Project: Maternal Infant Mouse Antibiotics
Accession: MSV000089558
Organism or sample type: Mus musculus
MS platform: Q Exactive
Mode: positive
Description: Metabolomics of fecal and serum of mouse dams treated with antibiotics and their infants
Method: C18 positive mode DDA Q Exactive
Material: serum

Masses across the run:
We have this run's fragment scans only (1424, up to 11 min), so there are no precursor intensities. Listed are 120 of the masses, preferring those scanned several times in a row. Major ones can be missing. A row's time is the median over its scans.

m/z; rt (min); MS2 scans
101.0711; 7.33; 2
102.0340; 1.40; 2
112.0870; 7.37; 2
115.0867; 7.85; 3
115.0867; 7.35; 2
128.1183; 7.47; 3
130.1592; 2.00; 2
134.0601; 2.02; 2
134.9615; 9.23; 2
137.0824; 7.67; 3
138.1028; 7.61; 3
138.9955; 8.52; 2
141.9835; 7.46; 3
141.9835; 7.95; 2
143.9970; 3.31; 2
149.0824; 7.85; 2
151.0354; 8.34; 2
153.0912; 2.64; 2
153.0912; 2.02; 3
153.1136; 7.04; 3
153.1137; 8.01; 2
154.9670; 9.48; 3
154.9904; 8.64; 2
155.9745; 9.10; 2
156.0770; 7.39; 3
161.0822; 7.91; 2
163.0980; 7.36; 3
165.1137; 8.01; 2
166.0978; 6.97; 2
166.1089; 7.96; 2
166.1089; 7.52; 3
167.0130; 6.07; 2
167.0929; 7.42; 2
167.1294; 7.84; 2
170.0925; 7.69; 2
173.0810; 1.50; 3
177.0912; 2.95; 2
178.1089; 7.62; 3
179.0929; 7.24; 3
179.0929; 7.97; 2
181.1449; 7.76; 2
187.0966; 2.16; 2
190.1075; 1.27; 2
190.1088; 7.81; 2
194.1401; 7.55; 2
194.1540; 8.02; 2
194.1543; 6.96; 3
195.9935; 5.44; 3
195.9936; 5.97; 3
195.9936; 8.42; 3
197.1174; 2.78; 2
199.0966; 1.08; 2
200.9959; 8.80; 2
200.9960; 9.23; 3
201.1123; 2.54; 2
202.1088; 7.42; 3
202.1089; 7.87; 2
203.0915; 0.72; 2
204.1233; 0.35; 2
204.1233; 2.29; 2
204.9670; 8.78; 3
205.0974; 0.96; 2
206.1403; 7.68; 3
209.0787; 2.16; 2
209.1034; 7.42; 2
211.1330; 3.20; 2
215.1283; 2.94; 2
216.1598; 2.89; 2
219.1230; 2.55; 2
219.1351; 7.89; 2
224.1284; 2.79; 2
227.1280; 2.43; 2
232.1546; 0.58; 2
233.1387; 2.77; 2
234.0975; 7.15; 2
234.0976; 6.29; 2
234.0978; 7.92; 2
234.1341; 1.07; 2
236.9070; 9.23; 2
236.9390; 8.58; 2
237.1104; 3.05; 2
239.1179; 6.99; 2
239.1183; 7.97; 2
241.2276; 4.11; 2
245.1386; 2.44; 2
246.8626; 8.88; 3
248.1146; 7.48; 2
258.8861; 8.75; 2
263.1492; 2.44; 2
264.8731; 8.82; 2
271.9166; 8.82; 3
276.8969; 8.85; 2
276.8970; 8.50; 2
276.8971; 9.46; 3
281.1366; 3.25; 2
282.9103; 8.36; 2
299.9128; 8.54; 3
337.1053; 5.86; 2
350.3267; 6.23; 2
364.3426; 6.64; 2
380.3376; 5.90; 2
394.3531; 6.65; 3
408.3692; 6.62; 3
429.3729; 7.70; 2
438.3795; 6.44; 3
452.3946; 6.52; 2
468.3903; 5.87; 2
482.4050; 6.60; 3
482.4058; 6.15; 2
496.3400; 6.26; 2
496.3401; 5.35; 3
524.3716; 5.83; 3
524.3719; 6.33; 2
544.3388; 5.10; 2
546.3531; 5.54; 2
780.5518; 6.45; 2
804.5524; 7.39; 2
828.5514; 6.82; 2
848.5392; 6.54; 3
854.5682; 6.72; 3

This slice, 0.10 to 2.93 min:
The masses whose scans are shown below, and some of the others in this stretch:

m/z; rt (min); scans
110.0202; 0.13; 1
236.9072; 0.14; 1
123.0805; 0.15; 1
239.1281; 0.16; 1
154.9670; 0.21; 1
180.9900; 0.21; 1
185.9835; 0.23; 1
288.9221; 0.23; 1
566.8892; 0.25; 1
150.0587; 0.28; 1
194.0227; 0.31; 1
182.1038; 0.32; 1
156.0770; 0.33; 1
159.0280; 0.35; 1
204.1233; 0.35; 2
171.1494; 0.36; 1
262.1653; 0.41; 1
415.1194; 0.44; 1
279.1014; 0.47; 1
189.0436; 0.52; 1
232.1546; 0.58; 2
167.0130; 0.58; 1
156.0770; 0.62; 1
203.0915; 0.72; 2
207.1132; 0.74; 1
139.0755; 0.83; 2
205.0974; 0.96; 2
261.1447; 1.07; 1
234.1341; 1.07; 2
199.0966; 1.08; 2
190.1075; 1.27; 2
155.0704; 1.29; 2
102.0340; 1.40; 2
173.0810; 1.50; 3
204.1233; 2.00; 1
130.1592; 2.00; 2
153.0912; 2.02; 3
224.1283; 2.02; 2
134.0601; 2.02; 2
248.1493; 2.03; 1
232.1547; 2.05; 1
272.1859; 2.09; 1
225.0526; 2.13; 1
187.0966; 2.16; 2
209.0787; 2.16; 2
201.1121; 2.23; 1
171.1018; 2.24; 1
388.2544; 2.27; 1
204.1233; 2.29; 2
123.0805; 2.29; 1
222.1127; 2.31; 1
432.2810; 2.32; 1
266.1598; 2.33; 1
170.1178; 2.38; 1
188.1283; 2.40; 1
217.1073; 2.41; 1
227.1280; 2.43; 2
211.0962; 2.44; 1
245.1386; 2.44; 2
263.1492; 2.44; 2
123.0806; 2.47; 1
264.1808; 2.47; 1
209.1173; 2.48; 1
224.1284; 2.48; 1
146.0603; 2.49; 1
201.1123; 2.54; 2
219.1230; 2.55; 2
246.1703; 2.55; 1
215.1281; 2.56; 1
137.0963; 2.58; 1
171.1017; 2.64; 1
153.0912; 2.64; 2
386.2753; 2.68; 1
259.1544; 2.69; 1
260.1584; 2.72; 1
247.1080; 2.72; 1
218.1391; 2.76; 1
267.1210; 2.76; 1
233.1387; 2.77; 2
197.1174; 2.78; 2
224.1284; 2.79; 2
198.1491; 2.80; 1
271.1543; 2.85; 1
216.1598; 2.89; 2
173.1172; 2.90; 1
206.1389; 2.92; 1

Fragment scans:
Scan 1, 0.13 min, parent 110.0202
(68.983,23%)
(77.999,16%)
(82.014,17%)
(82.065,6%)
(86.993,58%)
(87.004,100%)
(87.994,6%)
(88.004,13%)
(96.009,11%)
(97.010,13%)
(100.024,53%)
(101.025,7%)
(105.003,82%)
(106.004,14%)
Reads as inorganic or metal-containing ion. Estimated probability 0.65.

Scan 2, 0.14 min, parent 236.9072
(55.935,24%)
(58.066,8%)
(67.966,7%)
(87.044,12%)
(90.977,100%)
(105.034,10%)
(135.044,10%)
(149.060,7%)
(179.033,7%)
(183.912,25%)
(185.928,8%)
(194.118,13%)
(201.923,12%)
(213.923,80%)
Reads as inorganic or metal-containing ion. Estimated probability 0.80.

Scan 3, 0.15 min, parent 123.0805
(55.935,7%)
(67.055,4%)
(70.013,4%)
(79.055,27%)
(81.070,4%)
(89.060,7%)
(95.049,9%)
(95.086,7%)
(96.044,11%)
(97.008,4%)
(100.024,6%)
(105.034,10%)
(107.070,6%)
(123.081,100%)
Ion C8H11O+, likely [M+H]+ of C8H10O; structure open.

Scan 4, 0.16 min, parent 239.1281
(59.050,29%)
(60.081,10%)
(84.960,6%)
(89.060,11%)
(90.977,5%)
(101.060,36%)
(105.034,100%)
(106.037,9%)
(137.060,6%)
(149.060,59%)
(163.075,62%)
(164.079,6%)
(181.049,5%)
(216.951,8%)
Ion C13H19O4+, likely [M+H]+ of C13H18O4; structure open. Estimated probability 0.71.
Peak assignments: 59.050 C3H7O+; 89.060 C4H9O2+; 101.060 C5H9O2+; 105.034 C7H5O+; 137.060 C8H9O2+; 149.060 C9H9O2+ (C4H10O2 lost); 163.075 C10H11O2+ (C3H8O2 lost); 181.049 C9H9O4+ (C4H10 lost)

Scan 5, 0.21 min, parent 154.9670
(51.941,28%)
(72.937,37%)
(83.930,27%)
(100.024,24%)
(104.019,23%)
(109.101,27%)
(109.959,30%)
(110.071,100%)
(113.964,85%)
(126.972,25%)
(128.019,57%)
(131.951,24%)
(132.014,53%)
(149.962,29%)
Probably not a sample metabolite as such: chromium adduct ion, CrC3H5NO3+. Estimated probability 0.52.

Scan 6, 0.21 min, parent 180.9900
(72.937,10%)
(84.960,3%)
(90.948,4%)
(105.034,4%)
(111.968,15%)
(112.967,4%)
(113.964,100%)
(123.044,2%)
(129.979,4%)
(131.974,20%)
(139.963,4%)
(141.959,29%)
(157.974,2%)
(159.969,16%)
Reads as inorganic or metal-containing ion. Estimated probability 0.80.

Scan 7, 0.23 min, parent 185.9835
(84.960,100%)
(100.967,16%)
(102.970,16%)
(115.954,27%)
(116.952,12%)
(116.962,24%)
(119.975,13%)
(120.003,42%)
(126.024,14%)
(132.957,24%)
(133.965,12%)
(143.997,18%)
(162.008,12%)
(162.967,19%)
Reads as inorganic or metal-containing ion. Estimated probability 0.80.

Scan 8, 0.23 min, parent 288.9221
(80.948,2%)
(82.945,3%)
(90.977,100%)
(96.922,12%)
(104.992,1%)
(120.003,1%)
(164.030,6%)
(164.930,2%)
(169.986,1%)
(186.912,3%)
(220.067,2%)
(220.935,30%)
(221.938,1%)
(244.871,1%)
Reads as inorganic or metal-containing ion. Estimated probability 0.80.

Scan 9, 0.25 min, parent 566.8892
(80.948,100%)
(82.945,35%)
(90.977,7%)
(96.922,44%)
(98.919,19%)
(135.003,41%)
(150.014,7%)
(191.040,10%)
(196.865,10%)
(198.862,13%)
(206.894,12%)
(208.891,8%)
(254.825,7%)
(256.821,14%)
Reads as salt cluster ion. Estimated probability 0.80.

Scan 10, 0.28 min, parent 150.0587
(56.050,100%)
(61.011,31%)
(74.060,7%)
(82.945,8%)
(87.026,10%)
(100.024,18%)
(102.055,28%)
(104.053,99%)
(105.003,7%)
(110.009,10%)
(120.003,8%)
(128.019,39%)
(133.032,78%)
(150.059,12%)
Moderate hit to Methionine, CSCCC(N)C(=O)O; C5H11NO2S as [M+H]+. The formula is firmer than the structure. Compound class: Organic acids and derivatives > Carboxylic acids and derivatives.
Peak assignments: 56.050 C3H6N+ (C2H6O2S lost); 61.011 C2H5S+ (C3H7NO2 lost); 74.060 C3H8NO+ (C2H4OS lost); 87.026 C4H7S+ (CH5NO2 lost); 102.055 C4H8NO2+ (CH4S lost); 104.053 C4H10NS+ (CH2O2 lost); 133.032 C5H9O2S+ (NH3 lost); 150.059 C5H12NO2S+ precursor

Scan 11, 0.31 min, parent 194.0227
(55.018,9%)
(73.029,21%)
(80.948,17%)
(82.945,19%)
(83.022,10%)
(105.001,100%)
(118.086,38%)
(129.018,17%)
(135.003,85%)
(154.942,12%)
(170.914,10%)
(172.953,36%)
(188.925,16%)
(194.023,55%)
Appears at about the same time as scan 10, and the two masses fit one molecule, C5H11NO2S, as [M+H]+ there and [M+2Na-H]+ here. Without that clue: Low-mass fragments fit 129.018 C5H5O4+, 73.029 C3H5O2+.

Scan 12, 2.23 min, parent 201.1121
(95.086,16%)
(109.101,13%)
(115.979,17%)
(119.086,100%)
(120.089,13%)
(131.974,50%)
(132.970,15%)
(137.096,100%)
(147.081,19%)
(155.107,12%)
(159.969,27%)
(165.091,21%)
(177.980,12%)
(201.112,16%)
Ion C10H17O4+, likely [M+H]+ of C10H16O4; structure open. Estimated probability 0.91.
Peak assignments: 95.086 C7H11+; 109.101 C8H13+ (C2H4O4 lost); 119.086 C9H11+; 137.096 C9H13O+ (CH2O2 + H2O lost); 147.081 C10H11O+ (3 H2O lost); 155.107 C9H15O2+ (CH2O2 lost); 165.091 C10H13O2+ (2 H2O lost); 201.112 C10H17O4+ precursor

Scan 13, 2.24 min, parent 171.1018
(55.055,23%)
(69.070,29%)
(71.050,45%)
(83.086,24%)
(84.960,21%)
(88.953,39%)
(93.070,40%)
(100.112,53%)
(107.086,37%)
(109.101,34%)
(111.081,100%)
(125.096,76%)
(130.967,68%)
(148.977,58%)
Ion C9H15O3+, likely [M+H]+ of C9H14O3; structure open. Estimated probability 0.92.
Peak assignments: 55.055 C4H7+; 69.070 C5H9+; 71.050 C4H7O+; 83.086 C6H11+ (C3H4O3 lost); 93.070 C7H9+ (C2H6O3 lost); 107.086 C8H11+ (CH2O2 + H2O lost); 109.101 C8H13+ (CH2O3 lost); 111.081 C7H11O+ (C2H4O2 lost); 125.096 C8H13O+ (CH2O2 lost)

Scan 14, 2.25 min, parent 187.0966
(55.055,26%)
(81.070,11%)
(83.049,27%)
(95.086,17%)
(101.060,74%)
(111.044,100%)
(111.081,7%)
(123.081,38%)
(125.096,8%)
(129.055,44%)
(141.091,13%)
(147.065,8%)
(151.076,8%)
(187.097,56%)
Ion formula C9H15O4+; adduct and structure open. Estimated probability 0.99.
Peak assignments: 55.055 C4H7+; 81.070 C6H9+; 83.049 C5H7O+; 95.086 C7H11+ (C2H4O4 lost); 101.060 C5H9O2+ (C4H6O2 lost); 111.044 C6H7O2+ (C3H8O2 lost); 111.081 C7H11O+ (C2H4O3 lost); 123.081 C8H11O+ (CH2O2 + H2O lost); 125.096 C8H13O+ (CH2O3 lost); 129.055 C6H9O3+ (C3H6O lost); 141.091 C8H13O2+ (CH2O2 lost); 147.065 C6H11O4+ (C3H4 lost); 151.076 C9H11O2+ (2 H2O lost); 187.097 C9H15O4+ precursor

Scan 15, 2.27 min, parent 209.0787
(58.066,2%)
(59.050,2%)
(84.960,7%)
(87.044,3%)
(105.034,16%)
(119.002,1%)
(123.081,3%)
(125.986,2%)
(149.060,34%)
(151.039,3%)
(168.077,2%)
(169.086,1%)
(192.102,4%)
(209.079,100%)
Ion formula C9H14NaO4+; adduct and structure open. This ion alone may not settle the call. Estimated probability 0.97.
Peak assignments: 59.050 C3H7O+; 87.044 C4H7O2+; 105.034 C7H5O+; 123.081 C8H11O+ (CH3NaO3 lost); 149.060 C9H9O2+; 209.079 C9H14NaO4+ precursor

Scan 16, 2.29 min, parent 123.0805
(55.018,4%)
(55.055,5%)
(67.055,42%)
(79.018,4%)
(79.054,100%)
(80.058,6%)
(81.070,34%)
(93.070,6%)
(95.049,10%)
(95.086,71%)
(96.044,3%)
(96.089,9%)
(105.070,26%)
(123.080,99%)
Ion formula C8H11O+; adduct and structure open. Estimated probability 1.00.
Peak assignments: 55.055 C4H7+ (C4H4O lost); 67.055 C5H7+ (C3H4O lost); 79.018 C5H3O+ (C3H8 lost); 79.054 C6H7+ (C2H4O lost); 81.070 C6H9+ (C2H2O lost); 93.070 C7H9+ (CH2O lost); 95.049 C6H7O+ (C2H4 lost); 95.086 C7H11+ (CO lost); 105.070 C8H9+ (H2O lost); 123.080 C8H11O+ precursor

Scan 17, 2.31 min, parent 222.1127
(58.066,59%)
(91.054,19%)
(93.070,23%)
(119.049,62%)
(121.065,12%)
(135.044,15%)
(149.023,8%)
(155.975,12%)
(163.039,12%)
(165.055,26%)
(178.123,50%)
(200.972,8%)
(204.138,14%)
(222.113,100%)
Ion formula C12H16NO3+; adduct and structure open. Estimated probability 1.00.
Peak assignments: 58.066 C3H8N+; 91.054 C7H7+; 93.070 C7H9+; 119.049 C8H7O+; 121.065 C8H9O+; 135.044 C8H7O2+ (C4H9NO lost); 149.023 C8H5O3+ (C4H11N lost); 163.039 C9H7O3+ (C3H9N lost); 165.055 C9H9O3+ (C3H7N lost); 178.123 C11H16NO+ (CO2 lost); 222.113 C12H16NO3+ precursor

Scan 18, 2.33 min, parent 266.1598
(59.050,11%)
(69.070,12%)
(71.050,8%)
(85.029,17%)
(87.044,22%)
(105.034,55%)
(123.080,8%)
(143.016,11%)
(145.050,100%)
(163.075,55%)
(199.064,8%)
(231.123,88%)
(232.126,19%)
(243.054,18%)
Tentative composition C11H24NO6+. This ion alone may not settle the call. Estimated probability 0.75.
Peak assignments: 59.050 C3H7O+; 69.070 C5H9+; 71.050 C4H7O+; 85.029 C4H5O2+; 87.044 C4H7O2+; 105.034 C7H5O+; 123.080 C8H11O+; 145.050 C6H9O4+; 163.075 C10H11O2+; 231.123 C11H19O5+ (H2O + NH3 lost)

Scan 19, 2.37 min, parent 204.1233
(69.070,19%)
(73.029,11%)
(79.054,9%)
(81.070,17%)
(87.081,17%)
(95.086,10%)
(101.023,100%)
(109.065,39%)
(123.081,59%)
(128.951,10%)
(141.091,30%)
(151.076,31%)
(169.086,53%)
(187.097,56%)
Ion formula C9H18NO4+; adduct and structure open. Estimated probability 1.00.
Peak assignments: 69.070 C5H9+; 73.029 C3H5O2+; 79.054 C6H7+; 81.070 C6H9+; 87.081 C5H11O+; 95.086 C7H11+; 101.023 C4H5O3+; 109.065 C7H9O+; 123.081 C8H11O+; 141.091 C8H13O2+ (CH5NO2 lost); 151.076 C9H11O2+ (2 H2O + NH3 lost); 169.086 C9H13O3+ (H2O + NH3 lost); 187.097 C9H15O4+ (NH3 lost)

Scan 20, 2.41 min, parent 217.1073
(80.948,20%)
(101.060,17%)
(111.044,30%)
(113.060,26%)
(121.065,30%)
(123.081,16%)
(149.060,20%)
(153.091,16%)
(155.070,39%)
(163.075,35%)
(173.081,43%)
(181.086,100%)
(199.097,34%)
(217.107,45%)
Tentative composition C10H17O5+. Estimated probability 0.80.
Peak assignments: 101.060 C5H9O2+; 111.044 C6H7O2+; 113.060 C6H9O2+; 121.065 C8H9O+; 123.081 C8H11O+ (C2H6O4 lost); 149.060 C9H9O2+; 153.091 C9H13O2+ (CH2O2 + H2O lost); 155.070 C8H11O3+ (C2H6O2 lost); 163.075 C10H11O2+ (3 H2O lost); 173.081 C8H13O4+ (C2H4O lost); 181.086 C10H13O3+ (2 H2O lost); 199.097 C10H15O4+ (H2O lost); 217.107 C10H17O5+ precursor

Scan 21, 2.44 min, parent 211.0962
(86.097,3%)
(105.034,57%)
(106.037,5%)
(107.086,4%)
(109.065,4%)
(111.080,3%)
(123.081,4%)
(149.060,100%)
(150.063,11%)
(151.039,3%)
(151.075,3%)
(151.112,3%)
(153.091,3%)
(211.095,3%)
Ion C11H15O4+, likely [M+H]+ of C11H14O4; structure open. Estimated probability 0.96. Class: Benzene and substituted derivatives.
Peak assignments: 105.034 C7H5O+; 149.060 C9H9O2+ (C2H6O2 lost); 211.095 C11H15O4+ precursor
Chance of each structure for C11H14O4 [M+H]+: 2-(2-Hydroxyethoxy)ethyl benzoate, O=C(OCCOCCO)c1ccccc1: 0.55; none of these: 0.45

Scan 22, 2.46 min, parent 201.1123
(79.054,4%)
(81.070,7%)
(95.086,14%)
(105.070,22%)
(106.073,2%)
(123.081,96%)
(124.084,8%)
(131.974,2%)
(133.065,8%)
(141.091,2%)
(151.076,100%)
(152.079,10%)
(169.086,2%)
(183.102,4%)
Ion formula C10H17O4+; adduct and structure open. Estimated probability 1.00.
Peak assignments: 79.054 C6H7+; 81.070 C6H9+; 95.086 C7H11+; 105.070 C8H9+; 123.081 C8H11O+ (C2H6O3 lost); 133.065 C9H9O+; 151.076 C9H11O2+; 183.102 C10H15O3+ (H2O lost)

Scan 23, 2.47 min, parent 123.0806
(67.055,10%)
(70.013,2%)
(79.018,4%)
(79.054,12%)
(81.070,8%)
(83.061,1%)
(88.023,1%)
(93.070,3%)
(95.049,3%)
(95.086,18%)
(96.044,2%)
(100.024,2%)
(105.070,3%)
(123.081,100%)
Ion formula C8H11O+; adduct and structure open. May be an in-source fragment. Estimated probability 1.00.
Peak assignments: 67.055 C5H7+ (C3H4O lost); 79.018 C5H3O+ (C3H8 lost); 79.054 C6H7+ (C2H4O lost); 81.070 C6H9+ (C2H2O lost); 93.070 C7H9+ (CH2O lost); 95.049 C6H7O+ (C2H4 lost); 95.086 C7H11+ (CO lost); 105.070 C8H9+ (H2O lost); 123.081 C8H11O+ precursor

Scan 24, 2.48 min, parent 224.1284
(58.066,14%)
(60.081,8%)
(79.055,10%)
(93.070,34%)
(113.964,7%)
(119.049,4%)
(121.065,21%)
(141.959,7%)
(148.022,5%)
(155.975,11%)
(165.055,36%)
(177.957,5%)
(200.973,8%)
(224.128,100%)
Ion formula C12H18NO3+; adduct and structure open. Estimated probability 1.00.
Peak assignments: 58.066 C3H8N+; 60.081 C3H10N+; 79.055 C6H7+; 93.070 C7H9+; 119.049 C8H7O+; 121.065 C8H9O+; 165.055 C9H9O3+ (C3H9N lost); 224.128 C12H18NO3+ precursor

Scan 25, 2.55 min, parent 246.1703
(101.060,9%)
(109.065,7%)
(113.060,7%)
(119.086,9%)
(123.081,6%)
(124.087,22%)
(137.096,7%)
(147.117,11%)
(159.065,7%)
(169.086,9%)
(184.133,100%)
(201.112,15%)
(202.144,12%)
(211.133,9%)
Ion formula C12H24NO4+; adduct and structure open. Estimated probability 1.00.
Peak assignments: 101.060 C5H9O2+; 109.065 C7H9O+; 113.060 C6H9O2+; 119.086 C9H11+; 123.081 C8H11O+; 137.096 C9H13O+; 147.117 C11H15+; 159.065 C7H11O4+ (C5H13N lost); 169.086 C9H13O3+; 184.133 C10H18NO2+ (C2H6O2 lost); 201.112 C10H17O4+ (C2H7N lost); 202.144 C10H20NO3+ (C2H4O lost); 211.133 C12H19O3+ (H2O + NH3 lost)

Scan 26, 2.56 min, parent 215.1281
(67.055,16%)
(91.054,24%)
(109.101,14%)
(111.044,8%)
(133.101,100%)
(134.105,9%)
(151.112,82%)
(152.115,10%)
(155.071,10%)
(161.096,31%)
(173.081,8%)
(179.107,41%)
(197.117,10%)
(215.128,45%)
Ion C11H19O4+, likely [M+H]+ of C11H18O4; structure open. Estimated probability 0.98.
Peak assignments: 67.055 C5H7+; 91.054 C7H7+; 109.101 C8H13+; 111.044 C6H7O2+; 133.101 C10H13+; 151.112 C10H15O+ (CH2O2 + H2O lost); 155.071 C8H11O3+ (C3H8O lost); 161.096 C11H13O+ (3 H2O lost); 173.081 C8H13O4+ (C3H6 lost); 179.107 C11H15O2+ (2 H2O lost); 197.117 C11H17O3+ (H2O lost); 215.128 C11H19O4+ precursor

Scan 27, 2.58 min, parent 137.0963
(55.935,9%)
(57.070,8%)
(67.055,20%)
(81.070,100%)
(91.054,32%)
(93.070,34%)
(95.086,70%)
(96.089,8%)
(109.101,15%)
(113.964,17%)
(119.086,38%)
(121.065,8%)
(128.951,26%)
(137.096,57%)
Ion formula C9H13O+; adduct and structure open. Estimated probability 1.00.
Peak assignments: 57.070 C4H9+ (C5H4O lost); 67.055 C5H7+ (C4H6O lost); 81.070 C6H9+ (C3H4O lost); 91.054 C7H7+ (C2H6O lost); 93.070 C7H9+ (C2H4O lost); 95.086 C7H11+ (C2H2O lost); 109.101 C8H13+ (CO lost); 119.086 C9H11+ (H2O lost); 121.065 C8H9O+ (CH4 lost); 137.096 C9H13O+ precursor

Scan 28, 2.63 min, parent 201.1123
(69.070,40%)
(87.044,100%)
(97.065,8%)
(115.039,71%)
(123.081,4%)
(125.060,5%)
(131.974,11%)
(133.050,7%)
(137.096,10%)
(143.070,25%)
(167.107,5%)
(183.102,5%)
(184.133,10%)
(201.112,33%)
Ion formula C10H17O4+; adduct and structure open. Estimated probability 0.97.
Peak assignments: 69.070 C5H9+; 87.044 C4H7O2+; 97.065 C6H9O+; 115.039 C5H7O3+ (C5H10O lost); 123.081 C8H11O+ (C2H6O3 lost); 125.060 C7H9O2+ (C3H8O2 lost); 133.050 C5H9O4+ (C5H8 lost); 137.096 C9H13O+ (CH2O2 + H2O lost); 143.070 C7H11O3+ (C3H6O lost); 183.102 C10H15O3+ (H2O lost); 201.112 C10H17O4+ precursor

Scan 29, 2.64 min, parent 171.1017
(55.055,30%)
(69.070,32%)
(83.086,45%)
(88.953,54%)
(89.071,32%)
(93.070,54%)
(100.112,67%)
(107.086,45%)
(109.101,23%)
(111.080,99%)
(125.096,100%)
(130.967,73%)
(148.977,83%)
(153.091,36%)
Ion C9H15O3+, likely [M+H]+ of C9H14O3; structure open. Estimated probability 0.92.
Peak assignments: 55.055 C4H7+; 69.070 C5H9+; 83.086 C6H11+ (C3H4O3 lost); 93.070 C7H9+ (C2H6O3 lost); 107.086 C8H11+ (CH2O2 + H2O lost); 109.101 C8H13+ (CH2O3 lost); 111.080 C7H11O+ (C2H4O2 lost); 125.096 C8H13O+ (CH2O2 lost); 153.091 C9H13O2+ (H2O lost)

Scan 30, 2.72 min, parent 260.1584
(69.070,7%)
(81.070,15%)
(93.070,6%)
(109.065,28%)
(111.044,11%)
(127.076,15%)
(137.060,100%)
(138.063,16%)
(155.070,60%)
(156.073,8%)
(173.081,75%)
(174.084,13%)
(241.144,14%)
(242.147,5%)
No confident match or formula.

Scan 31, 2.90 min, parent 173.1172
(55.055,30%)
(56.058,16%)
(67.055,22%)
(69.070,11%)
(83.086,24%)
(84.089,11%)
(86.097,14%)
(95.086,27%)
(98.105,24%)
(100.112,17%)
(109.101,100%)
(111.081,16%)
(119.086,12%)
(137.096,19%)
Mass differences fit 2 H2O to 137.096, 3 H2O to 119.086, CH2O2 + H2O to 109.101. Low-mass fragments fit 111.081 C7H11O+, 109.101 C8H13+, 100.112 C6H14N+, 95.086 C7H11+, 83.086 C6H11+, 69.070 C5H9+, 67.055 C5H7+, 55.055 C4H7+.

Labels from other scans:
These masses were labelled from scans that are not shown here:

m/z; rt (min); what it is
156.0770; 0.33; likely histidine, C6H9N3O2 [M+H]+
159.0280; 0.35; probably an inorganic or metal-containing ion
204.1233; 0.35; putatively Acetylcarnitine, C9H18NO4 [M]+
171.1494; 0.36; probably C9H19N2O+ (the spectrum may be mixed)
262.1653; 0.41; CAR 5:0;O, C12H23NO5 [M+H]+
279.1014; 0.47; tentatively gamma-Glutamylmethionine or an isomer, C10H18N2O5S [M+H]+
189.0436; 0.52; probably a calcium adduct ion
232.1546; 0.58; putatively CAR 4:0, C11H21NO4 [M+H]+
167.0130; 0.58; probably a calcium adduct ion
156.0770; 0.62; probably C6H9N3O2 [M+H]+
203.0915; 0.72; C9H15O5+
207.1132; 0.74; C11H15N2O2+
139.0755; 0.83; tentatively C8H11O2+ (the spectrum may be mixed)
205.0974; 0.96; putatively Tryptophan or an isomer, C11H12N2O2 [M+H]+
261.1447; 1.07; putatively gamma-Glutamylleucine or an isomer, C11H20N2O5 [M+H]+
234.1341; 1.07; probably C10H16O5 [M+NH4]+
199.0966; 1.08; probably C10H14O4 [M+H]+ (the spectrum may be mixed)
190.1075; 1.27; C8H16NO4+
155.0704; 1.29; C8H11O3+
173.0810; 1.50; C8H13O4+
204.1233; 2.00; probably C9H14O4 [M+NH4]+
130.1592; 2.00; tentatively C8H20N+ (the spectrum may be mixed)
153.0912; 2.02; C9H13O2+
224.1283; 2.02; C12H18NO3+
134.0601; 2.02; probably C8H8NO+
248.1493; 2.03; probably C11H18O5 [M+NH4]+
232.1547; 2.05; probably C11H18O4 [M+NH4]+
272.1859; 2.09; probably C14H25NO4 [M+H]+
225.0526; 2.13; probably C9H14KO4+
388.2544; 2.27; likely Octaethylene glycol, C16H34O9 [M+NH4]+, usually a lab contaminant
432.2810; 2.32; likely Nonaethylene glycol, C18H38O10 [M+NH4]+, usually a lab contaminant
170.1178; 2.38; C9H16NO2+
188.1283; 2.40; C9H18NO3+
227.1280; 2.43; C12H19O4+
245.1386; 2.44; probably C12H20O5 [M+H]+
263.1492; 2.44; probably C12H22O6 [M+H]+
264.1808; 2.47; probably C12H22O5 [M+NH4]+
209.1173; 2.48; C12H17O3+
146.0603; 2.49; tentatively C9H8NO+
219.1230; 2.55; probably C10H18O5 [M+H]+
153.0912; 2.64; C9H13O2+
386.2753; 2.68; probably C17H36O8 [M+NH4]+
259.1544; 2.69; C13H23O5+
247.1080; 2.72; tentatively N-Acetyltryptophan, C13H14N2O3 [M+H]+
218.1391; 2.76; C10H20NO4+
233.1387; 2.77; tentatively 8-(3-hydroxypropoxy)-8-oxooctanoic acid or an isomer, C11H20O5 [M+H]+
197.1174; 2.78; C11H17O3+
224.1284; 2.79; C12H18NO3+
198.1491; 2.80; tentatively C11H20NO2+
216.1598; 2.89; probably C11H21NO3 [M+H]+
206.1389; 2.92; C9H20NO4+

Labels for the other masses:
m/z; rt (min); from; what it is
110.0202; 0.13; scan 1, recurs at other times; probably an inorganic or metal-containing ion (perhaps background, or a peak's tail)
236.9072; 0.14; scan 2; probably an inorganic or metal-containing ion
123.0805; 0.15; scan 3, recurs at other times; probably C8H10O [M+H]+ (perhaps background, or a peak's tail)
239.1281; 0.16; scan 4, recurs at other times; probably C13H18O4 [M+H]+ (perhaps background, or a peak's tail)
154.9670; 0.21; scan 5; probably a chromium adduct ion
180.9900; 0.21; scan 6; probably an inorganic or metal-containing ion
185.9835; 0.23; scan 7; probably an inorganic or metal-containing ion
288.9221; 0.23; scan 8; probably an inorganic or metal-containing ion
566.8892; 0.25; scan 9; probably a salt cluster ion
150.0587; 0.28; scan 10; tentatively Methionine or an isomer, C5H11NO2S [M+H]+
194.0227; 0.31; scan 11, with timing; probably [M+2Na-H]+ of the molecule that gives 150.0587 (tentatively Methionine or an isomer)
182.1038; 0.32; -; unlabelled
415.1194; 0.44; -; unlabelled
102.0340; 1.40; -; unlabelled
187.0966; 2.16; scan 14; C9H15O4+
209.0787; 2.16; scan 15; probably C9H14NaO4+
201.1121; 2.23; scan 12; probably C10H16O4 [M+H]+
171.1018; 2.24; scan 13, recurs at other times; probably C9H14O3 [M+H]+ (perhaps background, or a peak's tail)
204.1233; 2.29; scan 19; C9H18NO4+
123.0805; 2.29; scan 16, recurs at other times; C8H11O+ (perhaps background, or a peak's tail)
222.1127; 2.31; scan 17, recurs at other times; C12H16NO3+ (perhaps background, or a peak's tail)
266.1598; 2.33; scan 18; tentatively C11H24NO6+
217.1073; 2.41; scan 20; tentatively C10H17O5+
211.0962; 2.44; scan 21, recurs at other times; probably C11H14O4 [M+H]+ (perhaps background, or a peak's tail)
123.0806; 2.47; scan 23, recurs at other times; C8H11O+ (perhaps background, or a peak's tail)
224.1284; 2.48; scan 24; C12H18NO3+
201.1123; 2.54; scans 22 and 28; C10H17O4+
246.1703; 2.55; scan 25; C12H24NO4+
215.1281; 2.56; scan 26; probably C11H18O4 [M+H]+
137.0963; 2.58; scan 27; C9H13O+
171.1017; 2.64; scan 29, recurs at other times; probably C9H14O3 [M+H]+ (perhaps background, or a peak's tail)
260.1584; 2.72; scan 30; unlabelled
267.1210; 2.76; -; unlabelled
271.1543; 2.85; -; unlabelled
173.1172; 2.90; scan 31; unlabelled

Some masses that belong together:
- At 0.28 min, 2 masses probably come from one molecule, tentatively Methionine or an isomer (C5H11NO2S): 150.0587 [M+H]+ and 194.0227 [M+2Na-H]+.